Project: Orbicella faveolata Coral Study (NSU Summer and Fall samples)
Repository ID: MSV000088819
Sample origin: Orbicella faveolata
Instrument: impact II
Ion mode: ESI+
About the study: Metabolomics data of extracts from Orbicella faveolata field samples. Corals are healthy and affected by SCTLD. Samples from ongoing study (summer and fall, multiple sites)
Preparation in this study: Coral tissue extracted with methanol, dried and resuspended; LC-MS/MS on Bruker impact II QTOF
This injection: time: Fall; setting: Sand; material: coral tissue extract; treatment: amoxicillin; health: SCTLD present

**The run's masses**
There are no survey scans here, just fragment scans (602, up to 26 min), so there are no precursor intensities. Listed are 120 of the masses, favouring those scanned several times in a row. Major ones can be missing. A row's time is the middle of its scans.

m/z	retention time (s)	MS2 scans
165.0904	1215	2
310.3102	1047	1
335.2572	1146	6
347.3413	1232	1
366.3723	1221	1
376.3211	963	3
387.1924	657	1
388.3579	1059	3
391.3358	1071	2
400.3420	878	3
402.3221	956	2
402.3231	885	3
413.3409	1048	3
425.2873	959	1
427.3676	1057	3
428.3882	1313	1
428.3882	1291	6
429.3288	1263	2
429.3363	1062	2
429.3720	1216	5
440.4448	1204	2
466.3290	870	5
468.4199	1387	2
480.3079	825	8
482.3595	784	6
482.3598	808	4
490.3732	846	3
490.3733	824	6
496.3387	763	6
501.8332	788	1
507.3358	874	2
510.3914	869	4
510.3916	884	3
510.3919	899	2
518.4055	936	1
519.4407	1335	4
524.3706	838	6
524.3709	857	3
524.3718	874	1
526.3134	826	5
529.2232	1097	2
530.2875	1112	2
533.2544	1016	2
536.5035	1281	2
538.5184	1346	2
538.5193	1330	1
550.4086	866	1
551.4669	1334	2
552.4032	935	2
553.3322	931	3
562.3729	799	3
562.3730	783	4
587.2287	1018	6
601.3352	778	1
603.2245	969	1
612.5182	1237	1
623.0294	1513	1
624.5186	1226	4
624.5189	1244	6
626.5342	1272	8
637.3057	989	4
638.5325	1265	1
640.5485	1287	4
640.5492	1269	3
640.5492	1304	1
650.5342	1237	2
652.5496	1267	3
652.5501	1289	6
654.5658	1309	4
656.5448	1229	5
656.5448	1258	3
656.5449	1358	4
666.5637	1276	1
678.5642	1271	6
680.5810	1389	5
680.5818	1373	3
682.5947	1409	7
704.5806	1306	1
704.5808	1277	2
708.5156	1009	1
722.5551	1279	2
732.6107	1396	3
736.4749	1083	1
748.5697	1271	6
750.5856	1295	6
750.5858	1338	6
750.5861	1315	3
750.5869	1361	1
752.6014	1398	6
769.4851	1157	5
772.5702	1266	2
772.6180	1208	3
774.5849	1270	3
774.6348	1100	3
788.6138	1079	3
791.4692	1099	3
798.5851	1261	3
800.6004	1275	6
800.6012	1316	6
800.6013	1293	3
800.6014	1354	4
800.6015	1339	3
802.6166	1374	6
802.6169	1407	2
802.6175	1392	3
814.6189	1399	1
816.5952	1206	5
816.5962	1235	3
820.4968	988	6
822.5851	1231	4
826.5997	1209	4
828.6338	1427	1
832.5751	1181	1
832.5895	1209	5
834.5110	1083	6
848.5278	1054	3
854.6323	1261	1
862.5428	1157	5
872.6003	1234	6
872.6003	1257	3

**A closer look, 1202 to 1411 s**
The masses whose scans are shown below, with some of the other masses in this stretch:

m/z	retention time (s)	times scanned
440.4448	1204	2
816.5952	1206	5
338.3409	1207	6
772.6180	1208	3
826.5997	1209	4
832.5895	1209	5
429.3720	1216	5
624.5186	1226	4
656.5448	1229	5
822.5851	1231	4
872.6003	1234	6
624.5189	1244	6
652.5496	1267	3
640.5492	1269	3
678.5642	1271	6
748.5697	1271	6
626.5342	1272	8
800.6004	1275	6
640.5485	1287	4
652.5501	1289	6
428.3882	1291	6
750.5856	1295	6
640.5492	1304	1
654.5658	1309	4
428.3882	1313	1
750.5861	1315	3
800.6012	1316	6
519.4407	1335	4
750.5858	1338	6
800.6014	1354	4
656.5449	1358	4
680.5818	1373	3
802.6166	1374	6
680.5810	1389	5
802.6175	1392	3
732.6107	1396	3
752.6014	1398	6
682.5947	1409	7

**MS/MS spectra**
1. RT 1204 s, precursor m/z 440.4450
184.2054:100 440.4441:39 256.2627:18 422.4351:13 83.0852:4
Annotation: Ion C28H58NO2+, likely [M+H]+ of C28H57NO2; structure open. Estimated probability 0.94.
Fragment ions:
184.2054: C12H26N+
256.2627: C16H34NO+
422.4351: C28H56NO+ loss of H2O
440.4441: C28H58NO2+ precursor

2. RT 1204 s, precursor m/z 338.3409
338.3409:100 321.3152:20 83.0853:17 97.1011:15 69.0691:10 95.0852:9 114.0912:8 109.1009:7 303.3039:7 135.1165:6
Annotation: C22H43NO, [M+H]+: FA 22:1 amide or an isomer (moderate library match).
Fragment ions:
69.0691: C5H9+
83.0853: C6H11+
95.0852: C7H11+
97.1011: C7H13+
109.1009: C8H13+
114.0912: C6H12NO+
135.1165: C10H15+
303.3039: C22H39+ loss of H2O + NH3
321.3152: C22H41O+ loss of NH3
338.3409: C22H44NO+ precursor

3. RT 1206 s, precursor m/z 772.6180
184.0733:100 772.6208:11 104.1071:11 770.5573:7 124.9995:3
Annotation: Ion C44H87NO7P+, likely [M+H]+ of C44H86NO7P; structure open. Estimated probability 0.96.
Fragment ions:
104.1071: C5H14NO+
772.6208: C44H87NO7P+ precursor

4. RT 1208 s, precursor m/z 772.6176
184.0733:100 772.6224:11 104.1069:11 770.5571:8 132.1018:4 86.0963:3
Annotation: [M+H]+ of PC O-36:2, C44H86NO7P (rule-based lipid annotation).
Fragment ions:
104.1069: C5H14NO+
132.1018: C6H14NO2+
772.6224: C44H87NO7P+ precursor

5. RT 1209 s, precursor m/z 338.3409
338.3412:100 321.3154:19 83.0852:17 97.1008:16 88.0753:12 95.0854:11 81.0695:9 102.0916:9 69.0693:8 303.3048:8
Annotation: Tentative: FA 22:1 amide (C22H43NO, [M+H]+). Double-bond position and branching are not determined.
Fragment ions:
69.0693: C5H9+
81.0695: C6H9+
83.0852: C6H11+
95.0854: C7H11+
97.1008: C7H13+
303.3048: C22H39+ loss of H2O + NH3
321.3154: C22H41O+ loss of NH3
338.3412: C22H44NO+ precursor

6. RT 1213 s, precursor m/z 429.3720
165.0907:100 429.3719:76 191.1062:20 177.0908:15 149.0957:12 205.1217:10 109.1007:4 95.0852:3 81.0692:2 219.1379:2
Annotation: Composition C29H49O2+; not identified further. Estimated probability 0.98. Likely class: Prenol lipids.
Fragment ions:
149.0957: C10H13O+
165.0907: C10H13O2+
177.0908: C11H13O2+
191.1062: C12H15O2+
205.1217: C13H17O2+
429.3719: C29H49O2+ precursor

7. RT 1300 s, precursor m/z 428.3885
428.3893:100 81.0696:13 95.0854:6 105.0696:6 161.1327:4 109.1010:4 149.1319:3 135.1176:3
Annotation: Best ion formula, uncertain: C29H50NO+. A better scan would help confirm this. Estimated probability 0.76.
Fragment ions:
81.0696: C6H9+
95.0854: C7H11+
105.0696: C8H9+
109.1010: C8H13+
149.1319: C11H17+
161.1327: C12H17+
428.3893: C29H50NO+ precursor

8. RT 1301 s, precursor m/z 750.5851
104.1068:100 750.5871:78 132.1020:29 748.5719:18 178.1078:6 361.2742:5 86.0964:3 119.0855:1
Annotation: Ion C44H80NO8+, likely [M+H]+ of C44H79NO8; structure open. Estimated probability 0.85.
Fragment ions:
104.1068: C5H14NO+
132.1020: C6H14NO2+
178.1078: C7H16NO4+
361.2742: C23H37O3+
750.5871: C44H80NO8+ precursor

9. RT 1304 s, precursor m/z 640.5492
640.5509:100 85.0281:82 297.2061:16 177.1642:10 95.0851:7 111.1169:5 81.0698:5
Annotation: Tentative formulas, best first: C38H74NO6+ 0.83. Under C38H74NO6+: assigned ions: 297.2061 C17H29O4+, 177.1642 C13H21+, 111.1169 C8H15+, 95.0851 C7H11+, 85.0281 C4H5O2+, 81.0698 C6H9+. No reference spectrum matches.

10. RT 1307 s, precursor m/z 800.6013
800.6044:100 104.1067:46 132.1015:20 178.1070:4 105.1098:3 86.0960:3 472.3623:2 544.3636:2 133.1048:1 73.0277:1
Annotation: Best ion formula, uncertain: C48H82NO8+.
Fragment ions:
86.0960: C5H12N+
104.1067: C5H14NO+
132.1015: C6H14NO2+
178.1070: C7H16NO4+
472.3623: C26H50NO6+
544.3636: C32H50NO6+
800.6044: C48H82NO8+ precursor

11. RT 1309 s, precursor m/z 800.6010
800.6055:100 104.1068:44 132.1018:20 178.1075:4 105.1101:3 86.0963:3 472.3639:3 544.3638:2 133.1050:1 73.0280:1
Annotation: Best ion formula, uncertain: C48H82NO8+.
Fragment ions:
86.0963: C5H12N+
104.1068: C5H14NO+
132.1018: C6H14NO2+
178.1075: C7H16NO4+
472.3639: C26H50NO6+
544.3638: C32H50NO6+
800.6055: C48H82NO8+ precursor

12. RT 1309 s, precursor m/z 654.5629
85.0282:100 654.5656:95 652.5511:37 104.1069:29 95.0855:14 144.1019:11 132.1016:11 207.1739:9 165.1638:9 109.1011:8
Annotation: Small ions: 165.1638 C12H21+, 144.1019 C7H14NO2+, 109.1011 C8H13+, 104.1069 C5H14NO+, 95.0855 C7H11+, 85.0282 C4H5O2+. Commonly read as 104.1069 (choline), though other structures fit. Tentative formulas, best first: C39H76NO6+ 0.36. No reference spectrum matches.

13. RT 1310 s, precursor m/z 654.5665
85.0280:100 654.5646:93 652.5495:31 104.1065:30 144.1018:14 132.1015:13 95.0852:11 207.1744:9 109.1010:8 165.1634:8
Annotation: Tentative formulas, best first: C39H76NO6+ 0.83. Under C39H76NO6+: peaks explained: 207.1744 C14H23O+, 165.1634 C12H21+, 109.1010 C8H13+, 95.0852 C7H11+, 85.0280 C4H5O2+. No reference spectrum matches.

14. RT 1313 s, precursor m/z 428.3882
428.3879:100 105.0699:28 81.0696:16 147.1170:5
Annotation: Best ion formula, uncertain: C29H50NO+. A better scan would help confirm this. Estimated probability 0.76.
Fragment ions:
81.0696: C6H9+
105.0699: C8H9+
147.1170: C11H15+
428.3879: C29H50NO+ precursor

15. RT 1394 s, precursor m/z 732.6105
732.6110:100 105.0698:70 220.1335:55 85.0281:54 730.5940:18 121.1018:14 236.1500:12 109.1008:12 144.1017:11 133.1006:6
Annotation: Small ions: 144.1017 C7H14NO2+, 133.1006 C10H13+, 121.1018 C9H13+, 109.1008 C8H13+, 105.0698 C8H9+, 85.0281 C4H5O2+. Tentative formulas, best first: C45H82NO6+ 0.41. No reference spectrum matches.

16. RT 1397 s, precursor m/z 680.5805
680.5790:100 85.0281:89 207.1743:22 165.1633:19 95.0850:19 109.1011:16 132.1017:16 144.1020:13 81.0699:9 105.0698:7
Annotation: Tentative formulas, best first: C41H78NO6+ 0.78. Under C41H78NO6+: assigned ions: 207.1743 C14H23O+, 165.1633 C12H21+, 109.1011 C8H13+, 105.0698 C8H9+, 95.0850 C7H11+, 85.0281 C4H5O2+, 81.0699 C6H9+. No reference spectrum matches.

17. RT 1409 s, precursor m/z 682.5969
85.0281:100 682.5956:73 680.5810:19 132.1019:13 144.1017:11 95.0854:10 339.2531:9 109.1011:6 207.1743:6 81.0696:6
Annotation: Tentative formulas, best first: C41H80NO6+ 0.77. Under C41H80NO6+: fragment formulas: 339.2531 C20H35O4+, 207.1743 C14H23O+, 109.1011 C8H13+, 95.0854 C7H11+, 85.0281 C4H5O2+, 81.0696 C6H9+. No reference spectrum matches.

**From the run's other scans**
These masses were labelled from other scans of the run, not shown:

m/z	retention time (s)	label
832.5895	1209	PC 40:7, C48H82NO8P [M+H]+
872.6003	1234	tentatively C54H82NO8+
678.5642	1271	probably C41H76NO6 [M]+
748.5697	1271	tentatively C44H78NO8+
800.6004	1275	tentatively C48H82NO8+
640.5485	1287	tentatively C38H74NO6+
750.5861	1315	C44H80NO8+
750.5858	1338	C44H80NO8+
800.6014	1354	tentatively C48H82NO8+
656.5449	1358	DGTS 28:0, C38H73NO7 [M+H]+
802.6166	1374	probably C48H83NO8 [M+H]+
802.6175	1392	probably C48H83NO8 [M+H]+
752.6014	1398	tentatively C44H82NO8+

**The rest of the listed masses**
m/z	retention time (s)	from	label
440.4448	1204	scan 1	probably C28H57NO2 [M+H]+
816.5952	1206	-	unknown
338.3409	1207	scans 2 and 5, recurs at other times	tentatively FA 22:1 amide or an isomer, C22H43NO [M+H]+, usually a lab contaminant (perhaps background, or a peak's tail)
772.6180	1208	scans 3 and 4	PC O-36:2, C44H86NO7P [M+H]+
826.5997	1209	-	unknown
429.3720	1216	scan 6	C29H49O2+
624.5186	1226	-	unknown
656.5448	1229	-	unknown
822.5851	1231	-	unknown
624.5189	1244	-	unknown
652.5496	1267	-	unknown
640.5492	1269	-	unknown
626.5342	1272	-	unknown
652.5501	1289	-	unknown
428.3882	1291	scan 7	tentatively C29H50NO+
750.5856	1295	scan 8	probably C44H79NO8 [M+H]+
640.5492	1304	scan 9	unknown
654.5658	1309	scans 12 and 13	unknown
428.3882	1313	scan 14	tentatively C29H50NO+
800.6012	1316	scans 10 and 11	tentatively C48H82NO8+
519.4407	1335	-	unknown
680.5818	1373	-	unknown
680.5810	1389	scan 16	unknown
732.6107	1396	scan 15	unknown
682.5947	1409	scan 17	unknown